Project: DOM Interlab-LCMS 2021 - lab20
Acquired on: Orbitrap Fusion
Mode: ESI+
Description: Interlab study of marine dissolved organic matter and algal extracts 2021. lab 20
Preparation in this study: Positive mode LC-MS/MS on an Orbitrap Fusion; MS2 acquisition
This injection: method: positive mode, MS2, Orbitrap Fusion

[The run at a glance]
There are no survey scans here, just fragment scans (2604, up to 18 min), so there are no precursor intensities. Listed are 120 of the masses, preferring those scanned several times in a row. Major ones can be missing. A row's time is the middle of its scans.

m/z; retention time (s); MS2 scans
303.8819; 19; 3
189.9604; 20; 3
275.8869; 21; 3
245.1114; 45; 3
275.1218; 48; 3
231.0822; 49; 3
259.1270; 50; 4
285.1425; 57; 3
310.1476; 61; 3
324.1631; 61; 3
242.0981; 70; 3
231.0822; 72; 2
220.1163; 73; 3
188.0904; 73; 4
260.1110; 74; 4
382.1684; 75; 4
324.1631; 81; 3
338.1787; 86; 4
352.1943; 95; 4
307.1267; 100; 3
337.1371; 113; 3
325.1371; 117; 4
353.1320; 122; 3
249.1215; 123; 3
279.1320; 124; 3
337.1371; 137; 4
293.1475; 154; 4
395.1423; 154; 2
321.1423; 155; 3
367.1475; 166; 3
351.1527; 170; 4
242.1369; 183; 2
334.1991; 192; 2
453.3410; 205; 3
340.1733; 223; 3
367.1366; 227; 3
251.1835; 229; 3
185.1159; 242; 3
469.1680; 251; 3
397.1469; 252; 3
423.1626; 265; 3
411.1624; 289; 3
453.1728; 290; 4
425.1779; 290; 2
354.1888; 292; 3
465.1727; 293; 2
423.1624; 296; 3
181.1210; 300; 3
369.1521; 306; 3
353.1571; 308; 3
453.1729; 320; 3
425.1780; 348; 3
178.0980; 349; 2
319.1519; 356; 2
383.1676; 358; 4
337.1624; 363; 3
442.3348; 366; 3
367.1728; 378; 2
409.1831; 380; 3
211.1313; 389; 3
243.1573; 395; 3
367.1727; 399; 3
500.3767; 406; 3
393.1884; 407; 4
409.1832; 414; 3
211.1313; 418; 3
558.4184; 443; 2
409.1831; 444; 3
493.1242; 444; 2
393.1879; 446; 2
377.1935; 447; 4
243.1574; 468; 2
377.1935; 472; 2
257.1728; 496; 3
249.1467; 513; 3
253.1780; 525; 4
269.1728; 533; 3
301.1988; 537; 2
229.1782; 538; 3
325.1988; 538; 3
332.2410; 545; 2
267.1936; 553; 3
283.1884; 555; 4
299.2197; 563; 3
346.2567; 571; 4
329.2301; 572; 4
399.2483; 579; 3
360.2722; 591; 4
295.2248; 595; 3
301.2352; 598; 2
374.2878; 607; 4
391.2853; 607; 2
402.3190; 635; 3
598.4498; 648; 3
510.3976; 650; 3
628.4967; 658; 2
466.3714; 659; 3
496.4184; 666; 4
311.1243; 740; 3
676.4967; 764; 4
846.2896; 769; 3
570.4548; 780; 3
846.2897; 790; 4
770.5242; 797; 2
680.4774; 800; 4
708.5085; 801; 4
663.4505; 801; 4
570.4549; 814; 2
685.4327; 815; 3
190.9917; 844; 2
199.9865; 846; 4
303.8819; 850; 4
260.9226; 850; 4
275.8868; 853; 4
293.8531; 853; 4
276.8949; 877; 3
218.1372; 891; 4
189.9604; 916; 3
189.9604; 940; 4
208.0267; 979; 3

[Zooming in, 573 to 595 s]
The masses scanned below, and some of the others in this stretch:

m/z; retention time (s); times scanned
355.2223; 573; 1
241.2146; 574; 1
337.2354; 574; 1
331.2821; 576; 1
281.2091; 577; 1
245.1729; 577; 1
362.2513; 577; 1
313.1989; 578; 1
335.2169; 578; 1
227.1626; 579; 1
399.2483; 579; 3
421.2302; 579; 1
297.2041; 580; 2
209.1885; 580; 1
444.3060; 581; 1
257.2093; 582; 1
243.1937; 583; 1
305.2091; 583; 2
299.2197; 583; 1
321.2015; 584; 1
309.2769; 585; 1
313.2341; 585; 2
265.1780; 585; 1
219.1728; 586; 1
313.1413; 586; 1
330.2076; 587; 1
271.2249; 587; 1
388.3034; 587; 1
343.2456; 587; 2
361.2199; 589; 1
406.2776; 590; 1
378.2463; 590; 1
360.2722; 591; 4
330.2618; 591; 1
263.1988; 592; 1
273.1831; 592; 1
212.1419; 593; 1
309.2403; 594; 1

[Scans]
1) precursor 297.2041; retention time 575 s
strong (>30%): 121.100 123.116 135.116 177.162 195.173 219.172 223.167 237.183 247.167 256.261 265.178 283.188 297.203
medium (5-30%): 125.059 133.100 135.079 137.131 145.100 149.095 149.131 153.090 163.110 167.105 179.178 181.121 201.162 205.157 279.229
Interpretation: Ion formula C17H29O4+; adduct and structure open. Confidence 0.91.
Fragment ions: 121.100 = C9H13+; 123.116 = C9H15+; 125.059 = C7H9O2+; 133.100 = C10H13+; 135.079 = C9H11O+; 135.116 = C10H15+; 137.131 = C10H17+; 145.100 = C11H13+; 149.095 = C10H13O+; 149.131 = C11H17+; 153.090 = C9H13O2+; 163.110 = C11H15O+; 167.105 = C10H15O2+; 177.162 = C13H21+; 179.178 = C13H23+; 181.121 = C11H17O2+; 195.173 = C13H23O+; 201.162 = C15H21+; 205.157 = C14H21O+; 219.172 = C15H23O+; 223.167 = C14H23O2+; 237.183 = C15H25O2+; 247.167 = C16H23O2+; 265.178 = C16H25O3+; 283.188 = C16H27O4+; 297.203 = C17H29O4+ precursor

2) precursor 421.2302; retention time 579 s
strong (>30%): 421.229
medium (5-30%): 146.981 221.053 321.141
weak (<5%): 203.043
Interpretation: Ion C18H39NaO7P+, likely [M+Na]+ of C18H39O7P; structure open. Confidence 1.00. Class: Organic phosphoric acids and derivatives.
Fragment ions: 146.981 = C2H5NaO4P+; 203.043 = C6H13NaO4P+; 221.053 = C6H15NaO5P+; 321.141 = C12H27NaO6P+; 421.229 = C18H39NaO7P+ precursor
Chance of each structure for C18H39O7P [M+Na]+: 17% Tri(butoxyethyl)phosphate, CCCCOCCOP(=O)(OCCOCCCC)OCCOCCCC; 83% none of these

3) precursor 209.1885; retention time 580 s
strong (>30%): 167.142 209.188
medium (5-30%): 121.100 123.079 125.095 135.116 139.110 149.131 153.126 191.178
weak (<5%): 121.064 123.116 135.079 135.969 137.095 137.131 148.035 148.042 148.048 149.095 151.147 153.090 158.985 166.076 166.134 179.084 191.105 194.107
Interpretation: Ion formula C14H25O+; adduct and structure open. Confidence 1.00.
Fragment ions: 121.100 = C9H13+; 123.079 = C8H11O+; 123.116 = C9H15+; 125.095 = C8H13O+; 135.116 = C10H15+; 137.095 = C9H13O+; 137.131 = C10H17+; 139.110 = C9H15O+; 149.131 = C11H17+; 151.147 = C11H19+; 153.126 = C10H17O+; 167.142 = C11H19O+; 191.178 = C14H23+; 209.188 = C14H25O+ precursor

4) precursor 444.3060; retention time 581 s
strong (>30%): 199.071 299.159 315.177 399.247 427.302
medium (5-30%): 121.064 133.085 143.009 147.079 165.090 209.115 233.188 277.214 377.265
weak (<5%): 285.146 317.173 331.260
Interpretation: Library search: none. No formula scored well. Losses from the precursor: C2H7N to 399.247. Small ions: 165.090 C10H13O2+, 133.085 C6H13O3+, 121.064 C8H9O+. Commonly read as 133.085 (polyethylene glycol unit), though other structures fit.

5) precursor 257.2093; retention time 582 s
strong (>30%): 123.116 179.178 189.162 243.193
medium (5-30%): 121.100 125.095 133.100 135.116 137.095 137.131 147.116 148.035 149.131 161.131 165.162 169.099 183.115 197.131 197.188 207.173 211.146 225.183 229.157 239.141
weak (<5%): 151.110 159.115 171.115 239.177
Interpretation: Ion C15H29O3+, likely [M+H]+ of C15H28O3; structure open. Confidence 0.90.
Fragment ions: 121.100 = C9H13+; 123.116 = C9H15+; 125.095 = C8H13O+; 133.100 = C10H13+; 135.116 = C10H15+; 137.095 = C9H13O+; 137.131 = C10H17+; 159.115 = C12H15+; 161.131 = C12H17+; 165.162 = C12H21+; 179.178 = C13H23+; 189.162 = C14H21+; 197.188 = C13H25O+; 207.173 = C14H23O+; 225.183 = C14H25O2+; 243.193 = C14H27O3+

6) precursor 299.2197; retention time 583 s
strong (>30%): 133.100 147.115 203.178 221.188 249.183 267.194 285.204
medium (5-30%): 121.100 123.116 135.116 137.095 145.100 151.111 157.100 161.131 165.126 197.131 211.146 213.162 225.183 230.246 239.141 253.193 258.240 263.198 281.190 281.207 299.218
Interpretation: A weak lead: FA 16:2;O2 methyl ester, C17H30O4, [M+H]+. Confidence 0.52.
Fragment ions: 121.100 = C9H13+; 123.116 = C9H15+; 133.100 = C10H13+; 135.116 = C10H15+; 137.095 = C9H13O+; 145.100 = C11H13+; 147.115 = C11H15+; 151.111 = C10H15O+; 157.100 = C12H13+; 161.131 = C12H17+; 165.126 = C11H17O+; 197.131 = C15H17+; 203.178 = C15H23+; 211.146 = C16H19+; 213.162 = C16H21+; 221.188 = C15H25O+; 225.183 = C14H25O2+; 249.183 = C16H25O2+; 263.198 = C17H27O2+; 267.194 = C16H27O3+; 285.204 = C16H29O4+; 299.218 = C17H31O4+ precursor

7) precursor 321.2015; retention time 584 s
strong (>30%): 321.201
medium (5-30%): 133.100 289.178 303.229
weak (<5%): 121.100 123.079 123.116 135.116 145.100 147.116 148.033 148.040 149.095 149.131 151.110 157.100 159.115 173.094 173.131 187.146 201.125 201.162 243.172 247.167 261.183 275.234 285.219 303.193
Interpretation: Comes out with scan 6, and the two masses fit one molecule, C17H30O4, as [M+H]+ there and [M+Na]+ here. So this ion is probably C17H30NaO4+.
Fragment ions: 121.100 = C9H13+; 123.079 = C8H11O+; 123.116 = C9H15+; 133.100 = C10H13+; 135.116 = C10H15+; 145.100 = C11H13+; 147.116 = C11H15+; 149.095 = C10H13O+; 149.131 = C11H17+; 151.110 = C10H15O+; 157.100 = C12H13+; 159.115 = C12H15+; 173.094 = C12H13O+; 173.131 = C13H17+; 187.146 = C14H19+; 201.125 = C14H17O+; 201.162 = C15H21+; 243.172 = C17H23O+; 247.167 = C16H23O2+; 261.183 = C17H25O2+; 321.201 = C17H30NaO4+ precursor

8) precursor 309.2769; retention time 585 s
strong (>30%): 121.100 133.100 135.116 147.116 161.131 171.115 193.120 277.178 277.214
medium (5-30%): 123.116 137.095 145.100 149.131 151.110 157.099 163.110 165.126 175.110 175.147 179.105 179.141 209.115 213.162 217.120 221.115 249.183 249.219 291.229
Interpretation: Ion C20H37O2+, likely [M+H]+ of C20H36O2; structure open.

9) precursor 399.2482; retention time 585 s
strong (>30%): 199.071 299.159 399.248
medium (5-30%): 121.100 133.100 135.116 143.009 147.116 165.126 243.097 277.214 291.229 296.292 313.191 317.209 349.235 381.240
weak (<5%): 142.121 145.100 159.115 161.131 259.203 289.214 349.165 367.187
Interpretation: Comes out with scan 2, and the two masses fit one molecule, C18H39O7P, as [M+Na]+ there and [M+H]+ here. [M+H]+ of C18H39O7P; a weak lead is Tri(butoxyethyl)phosphate, CCCCOCCOP(=O)(OCCOCCCC)OCCOCCCC or something close to it. Confidence 0.52. Class: Organic phosphoric acids and derivatives.
Fragment ions: 121.100 = C9H13+; 133.100 = C10H13+; 135.116 = C10H15+; 143.009 = C2H8O5P+; 145.100 = C11H13+; 147.116 = C11H15+; 159.115 = C12H15+; 161.131 = C12H17+; 165.126 = C11H17O+; 199.071 = C6H16O5P+; 243.097 = C8H20O6P+; 299.159 = C12H28O6P+; 313.191 = C17H30O3P+; 399.248 = C18H40O7P+ precursor
Chance of each structure for C18H39O7P [M+H]+: 58% Tri(butoxyethyl)phosphate, CCCCOCCOP(=O)(OCCOCCCC)OCCOCCCC; 8% tris[1-(2-methylpropoxy)ethyl] phosphate, CC(C)COC(C)OP(=O)(OC(C)OCC(C)C)OC(C)OCC(C)C; 34% none of these

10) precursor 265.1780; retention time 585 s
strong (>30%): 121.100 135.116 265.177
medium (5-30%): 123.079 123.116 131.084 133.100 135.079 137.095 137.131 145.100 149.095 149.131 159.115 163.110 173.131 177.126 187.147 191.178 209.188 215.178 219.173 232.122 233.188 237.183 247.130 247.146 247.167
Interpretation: Ion formula C16H25O3+; adduct and structure open. Confidence 0.99.
Fragment ions: 121.100 = C9H13+; 123.079 = C8H11O+; 123.116 = C9H15+; 131.084 = C10H11+; 133.100 = C10H13+; 135.079 = C9H11O+; 135.116 = C10H15+; 137.095 = C9H13O+; 137.131 = C10H17+; 145.100 = C11H13+; 149.095 = C10H13O+; 149.131 = C11H17+; 159.115 = C12H15+; 163.110 = C11H15O+; 173.131 = C13H17+; 177.126 = C12H17O+; 187.147 = C14H19+; 191.178 = C14H23+; 209.188 = C14H25O+; 219.173 = C15H23O+; 237.183 = C15H25O2+; 247.167 = C16H23O2+; 265.177 = C16H25O3+ precursor

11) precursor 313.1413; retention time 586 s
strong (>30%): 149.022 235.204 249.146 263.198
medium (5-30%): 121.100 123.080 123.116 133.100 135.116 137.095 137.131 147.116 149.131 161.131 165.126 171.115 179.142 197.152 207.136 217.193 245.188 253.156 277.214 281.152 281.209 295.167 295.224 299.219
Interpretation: Ion C19H21O4+, likely [M+H]+ of C19H20O4; structure open.

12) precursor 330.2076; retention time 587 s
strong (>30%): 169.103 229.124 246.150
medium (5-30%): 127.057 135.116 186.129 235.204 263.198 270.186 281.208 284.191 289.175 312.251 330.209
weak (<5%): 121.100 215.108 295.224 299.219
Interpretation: Ion C17H32NO3S+, likely [M+H]+ of C17H31NO3S; structure open. Confidence 0.88.
Fragment ions: 121.100 = C9H13+; 127.057 = C7H11S+; 135.116 = C10H15+; 169.103 = C10H17S+; 186.129 = C10H20NS+; 215.108 = C11H19O2S+; 229.124 = C12H21O2S+; 235.204 = C16H27O+; 246.150 = C12H24NO2S+; 263.198 = C17H27O2+; 270.186 = C15H28NOS+; 281.208 = C17H29O3+; 330.209 = C17H32NO3S+ precursor

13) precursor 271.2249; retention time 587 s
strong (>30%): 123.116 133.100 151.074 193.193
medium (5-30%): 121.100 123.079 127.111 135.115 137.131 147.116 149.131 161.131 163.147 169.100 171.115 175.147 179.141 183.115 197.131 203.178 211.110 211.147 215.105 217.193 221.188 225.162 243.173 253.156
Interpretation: Ion C16H31O3+, likely [M+H]+ of C16H30O3; structure open. Confidence 0.94.
Fragment ions: 121.100 = C9H13+; 123.079 = C8H11O+; 123.116 = C9H15+; 127.111 = C8H15O+; 133.100 = C10H13+; 135.115 = C10H15+; 137.131 = C10H17+; 147.116 = C11H15+; 149.131 = C11H17+; 175.147 = C13H19+; 193.193 = C14H25+; 203.178 = C15H23+; 217.193 = C16H25+; 221.188 = C15H25O+

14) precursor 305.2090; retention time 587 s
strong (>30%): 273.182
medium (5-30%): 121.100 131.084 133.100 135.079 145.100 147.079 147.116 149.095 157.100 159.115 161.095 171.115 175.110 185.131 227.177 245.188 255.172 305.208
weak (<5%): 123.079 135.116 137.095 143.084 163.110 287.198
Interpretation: Ion formula C19H29O3+; adduct and structure open. Confidence 1.00.
Fragment ions: 121.100 = C9H13+; 123.079 = C8H11O+; 131.084 = C10H11+; 133.100 = C10H13+; 135.079 = C9H11O+; 135.116 = C10H15+; 137.095 = C9H13O+; 143.084 = C11H11+; 145.100 = C11H13+; 147.079 = C10H11O+; 147.116 = C11H15+; 149.095 = C10H13O+; 157.100 = C12H13+; 159.115 = C12H15+; 161.095 = C11H13O+; 163.110 = C11H15O+; 171.115 = C13H15+; 175.110 = C12H15O+; 185.131 = C14H17+; 227.177 = C17H23+; 245.188 = C17H25O+; 255.172 = C18H23O+; 273.182 = C18H25O2+; 287.198 = C19H27O2+; 305.208 = C19H29O3+ precursor

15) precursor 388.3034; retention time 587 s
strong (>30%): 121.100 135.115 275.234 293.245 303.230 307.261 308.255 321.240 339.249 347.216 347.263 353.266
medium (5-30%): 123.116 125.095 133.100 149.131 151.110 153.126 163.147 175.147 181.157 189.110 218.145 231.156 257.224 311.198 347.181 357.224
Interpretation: Ion formula C21H42NO5+; adduct and structure open. Confidence 0.91.
Fragment ions: 121.100 = C9H13+; 123.116 = C9H15+; 125.095 = C8H13O+; 133.100 = C10H13+; 135.115 = C10H15+; 149.131 = C11H17+; 151.110 = C10H15O+; 153.126 = C10H17O+; 163.147 = C12H19+; 175.147 = C13H19+; 181.157 = C12H21O+; 189.110 = C9H17O4+; 231.156 = C12H23O4+; 257.224 = C19H29+; 275.234 = C19H31O+; 293.245 = C19H33O2+; 303.230 = C20H31O2+; 307.261 = C20H35O2+; 308.255 = C19H34NO2+; 321.240 = C20H33O3+; 339.249 = C20H35O4+; 353.266 = C21H37O4+

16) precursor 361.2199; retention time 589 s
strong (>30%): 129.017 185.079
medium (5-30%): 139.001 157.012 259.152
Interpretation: Neutral formula C18H32O7 ([M+H]+); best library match Tributyl citrate, SMILES CCCCOC(=O)CC(O)(CC(=O)OCCCC)C(=O)OCCCC. Belongs to Carboxylic acids and derivatives.
Fragment ions: 129.017 = C5H5O4+; 157.012 = C6H5O5+; 185.079 = C9H13O4+; 259.152 = C13H23O5+

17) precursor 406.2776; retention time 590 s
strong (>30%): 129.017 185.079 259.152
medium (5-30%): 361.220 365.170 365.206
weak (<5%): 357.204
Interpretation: Ion C20H40NO7+, likely [M+NH4]+ of C20H36O7; structure open. Confidence 0.96. Class: Carboxylic acids and derivatives.
Fragment ions: 129.017 = C5H5O4+; 185.079 = C9H13O4+; 259.152 = C13H23O5+
Chance of each structure for C20H36O7 [M+NH4]+: 28% CCCCCCOC(=O)C(O)(CC(=O)OCCCC)CC(=O)OCCCC; 15% CCCCCCOC(=O)CC(O)(CC(=O)OCCCC)C(=O)OCCCC (in silico); 4% tributyl 2-ethoxypropane-1,2,3-tricarboxylate, CCCCOC(=O)CC(CC(=O)OCCCC)(OCC)C(=O)OCCCC; 53% none of these

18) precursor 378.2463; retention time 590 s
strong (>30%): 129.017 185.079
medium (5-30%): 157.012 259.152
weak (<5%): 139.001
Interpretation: Elutes with scan 16, and the two masses fit one molecule, C18H32O7, as [M+H]+ there and [M+NH4]+ here. Likely Tributyl citrate, CCCCOC(=O)CC(O)(CC(=O)OCCCC)C(=O)OCCCC (C18H32O7, [M+NH4]+). Confidence 0.70.
Fragment ions: 129.017 = C5H5O4+; 157.012 = C6H5O5+; 185.079 = C9H13O4+; 259.152 = C13H23O5+
Chance of each structure for C18H32O7 [M+NH4]+: 70% Tributyl citrate, CCCCOC(=O)CC(O)(CC(=O)OCCCC)C(=O)OCCCC; 5% tris(2-methylpropyl) 2-hydroxypropane-1,2,3-tricarboxylate, CC(C)COC(=O)CC(O)(CC(=O)OCC(C)C)C(=O)OCC(C)C; 3% dibutyl 2-(1-butylperoxyethenyl)-2-hydroxybutanedioate, C=C(OOCCCC)C(O)(CC(=O)OCCCC)C(=O)OCCCC; 22% none of these

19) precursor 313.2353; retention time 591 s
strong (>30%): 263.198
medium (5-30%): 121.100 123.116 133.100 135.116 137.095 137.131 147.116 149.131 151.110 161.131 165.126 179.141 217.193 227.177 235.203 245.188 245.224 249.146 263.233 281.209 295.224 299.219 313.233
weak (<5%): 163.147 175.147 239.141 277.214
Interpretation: Ion C18H33O4+, likely [M+H]+ of C18H32O4; structure open. Confidence 0.87.
Fragment ions: 121.100 = C9H13+; 123.116 = C9H15+; 133.100 = C10H13+; 135.116 = C10H15+; 137.095 = C9H13O+; 137.131 = C10H17+; 147.116 = C11H15+; 149.131 = C11H17+; 151.110 = C10H15O+; 161.131 = C12H17+; 163.147 = C12H19+; 165.126 = C11H17O+; 179.141 = C12H19O+; 217.193 = C16H25+; 227.177 = C17H23+; 235.203 = C16H27O+; 245.188 = C17H25O+; 263.198 = C17H27O2+; 277.214 = C18H29O2+; 281.209 = C17H29O3+; 295.224 = C18H31O3+; 299.219 = C17H31O4+; 313.233 = C18H33O4+ precursor

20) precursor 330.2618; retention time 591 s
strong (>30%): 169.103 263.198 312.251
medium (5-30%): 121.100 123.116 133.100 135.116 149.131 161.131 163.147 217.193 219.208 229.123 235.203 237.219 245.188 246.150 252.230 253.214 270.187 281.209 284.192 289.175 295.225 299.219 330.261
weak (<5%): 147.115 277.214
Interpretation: Ion formula C18H36NO4+; adduct and structure open. Confidence 1.00.
Fragment ions: 121.100 = C9H13+; 123.116 = C9H15+; 133.100 = C10H13+; 135.116 = C10H15+; 147.115 = C11H15+; 149.131 = C11H17+; 161.131 = C12H17+; 163.147 = C12H19+; 217.193 = C16H25+; 219.208 = C16H27+; 235.203 = C16H27O+; 237.219 = C16H29O+; 245.188 = C17H25O+; 252.230 = C16H30NO+; 253.214 = C16H29O2+; 263.198 = C17H27O2+; 277.214 = C18H29O2+; 281.209 = C17H29O3+; 295.225 = C18H31O3+; 299.219 = C17H31O4+; 312.251 = C18H34NO3+; 330.261 = C18H36NO4+ precursor

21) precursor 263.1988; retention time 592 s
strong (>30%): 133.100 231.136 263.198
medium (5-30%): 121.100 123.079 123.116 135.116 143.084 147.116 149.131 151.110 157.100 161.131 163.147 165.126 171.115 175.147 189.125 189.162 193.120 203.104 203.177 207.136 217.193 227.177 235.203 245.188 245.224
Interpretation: Ion formula C17H27O2+; adduct and structure open. Confidence 1.00.
Fragment ions: 121.100 = C9H13+; 123.079 = C8H11O+; 123.116 = C9H15+; 133.100 = C10H13+; 135.116 = C10H15+; 143.084 = C11H11+; 147.116 = C11H15+; 149.131 = C11H17+; 151.110 = C10H15O+; 161.131 = C12H17+; 163.147 = C12H19+; 165.126 = C11H17O+; 175.147 = C13H19+; 189.125 = C13H17O+; 189.162 = C14H21+; 193.120 = C12H17O2+; 203.177 = C15H23+; 207.136 = C13H19O2+; 217.193 = C16H25+; 227.177 = C17H23+; 235.203 = C16H27O+; 245.188 = C17H25O+; 263.198 = C17H27O2+ precursor

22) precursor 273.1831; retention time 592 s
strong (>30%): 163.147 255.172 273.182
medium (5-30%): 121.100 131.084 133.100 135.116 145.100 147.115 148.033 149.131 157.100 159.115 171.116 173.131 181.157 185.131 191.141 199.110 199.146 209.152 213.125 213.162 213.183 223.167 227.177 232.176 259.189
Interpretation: Ion formula C18H25O2+; adduct and structure open. Confidence 0.99.
Fragment ions: 121.100 = C9H13+; 131.084 = C10H11+; 133.100 = C10H13+; 135.116 = C10H15+; 145.100 = C11H13+; 147.115 = C11H15+; 149.131 = C11H17+; 157.100 = C12H13+; 159.115 = C12H15+; 163.147 = C12H19+; 171.116 = C13H15+; 173.131 = C13H17+; 181.157 = C12H21O+; 185.131 = C14H17+; 191.141 = C13H19O+; 199.110 = C14H15O+; 199.146 = C15H19+; 209.152 = C13H21O2+; 213.125 = C15H17O+; 213.162 = C16H21+; 223.167 = C14H23O2+; 227.177 = C17H23+; 255.172 = C18H23O+; 273.182 = C18H25O2+ precursor

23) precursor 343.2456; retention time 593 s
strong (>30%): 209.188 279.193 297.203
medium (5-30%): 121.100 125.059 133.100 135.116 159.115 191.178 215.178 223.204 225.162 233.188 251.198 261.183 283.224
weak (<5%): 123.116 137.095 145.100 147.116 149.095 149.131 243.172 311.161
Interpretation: Ion formula C19H35O5+; adduct and structure open. Confidence 1.00.
Fragment ions: 121.100 = C9H13+; 123.116 = C9H15+; 125.059 = C7H9O2+; 133.100 = C10H13+; 135.116 = C10H15+; 137.095 = C9H13O+; 145.100 = C11H13+; 147.116 = C11H15+; 149.095 = C10H13O+; 149.131 = C11H17+; 159.115 = C12H15+; 191.178 = C14H23+; 209.188 = C14H25O+; 215.178 = C16H23+; 223.204 = C15H27O+; 225.162 = C17H21+; 233.188 = C16H25O+; 243.172 = C17H23O+; 251.198 = C16H27O2+; 261.183 = C17H25O2+; 279.193 = C17H27O3+; 283.224 = C17H31O3+; 297.203 = C17H29O4+

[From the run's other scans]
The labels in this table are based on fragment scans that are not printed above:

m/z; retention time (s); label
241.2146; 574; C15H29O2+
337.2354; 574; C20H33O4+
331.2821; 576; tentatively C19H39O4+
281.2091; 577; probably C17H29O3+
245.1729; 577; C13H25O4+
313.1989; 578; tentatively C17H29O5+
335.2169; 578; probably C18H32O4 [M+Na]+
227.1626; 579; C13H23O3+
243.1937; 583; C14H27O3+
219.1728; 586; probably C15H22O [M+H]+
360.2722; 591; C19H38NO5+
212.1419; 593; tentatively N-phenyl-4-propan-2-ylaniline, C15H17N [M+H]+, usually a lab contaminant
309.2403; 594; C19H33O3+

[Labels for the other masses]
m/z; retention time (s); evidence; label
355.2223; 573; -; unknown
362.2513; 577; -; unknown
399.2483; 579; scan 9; tentatively Tri(butoxyethyl)phosphate or an isomer, C18H39O7P [M+H]+, usually a lab contaminant
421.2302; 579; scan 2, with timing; probably [M+Na]+ of the molecule that gives 399.2483 (tentatively Tri(butoxyethyl)phosphate or an isomer), usually a lab contaminant
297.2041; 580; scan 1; C17H29O4+
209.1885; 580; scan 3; C14H25O+
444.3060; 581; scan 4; unknown
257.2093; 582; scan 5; probably C15H28O3 [M+H]+
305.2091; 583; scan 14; C19H29O3+
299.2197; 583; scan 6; tentatively FA 16:2;O2 methyl ester, C17H30O4 [M+H]+
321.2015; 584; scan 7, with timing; probably [M+Na]+ of the molecule that gives 299.2197 (tentatively FA 16:2;O2 methyl ester)
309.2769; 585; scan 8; probably C20H36O2 [M+H]+
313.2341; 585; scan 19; probably C18H32O4 [M+H]+
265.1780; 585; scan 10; C16H25O3+
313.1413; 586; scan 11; probably C19H20O4 [M+H]+
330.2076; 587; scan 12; probably C17H31NO3S [M+H]+
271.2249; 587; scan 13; probably C16H30O3 [M+H]+
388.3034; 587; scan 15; C21H42NO5+
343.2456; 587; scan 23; C19H35O5+
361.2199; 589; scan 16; putatively Tributyl citrate, C18H32O7 [M+H]+, usually a lab contaminant
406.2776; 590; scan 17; probably C20H36O7 [M+NH4]+
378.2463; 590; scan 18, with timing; probably [M+NH4]+ of the molecule that gives 361.2199 (putatively Tributyl citrate), usually a lab contaminant
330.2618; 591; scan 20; C18H36NO4+
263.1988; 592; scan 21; C17H27O2+
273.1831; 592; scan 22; C18H25O2+

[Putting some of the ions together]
- At 579 s, 2 masses probably come from one molecule, tentatively Tri(butoxyethyl)phosphate or an isomer (C18H39O7P), usually a lab contaminant: 399.2483 [M+H]+ and 421.2302 [M+Na]+.
- At 583 s, 2 masses probably come from one molecule, tentatively FA 16:2;O2 methyl ester (C17H30O4): 299.2197 [M+H]+ and 321.2015 [M+Na]+.
- At 589 s, 2 masses probably come from one molecule, putatively Tributyl citrate (C18H32O7), usually a lab contaminant: 361.2199 [M+H]+ and 378.2463 [M+NH4]+.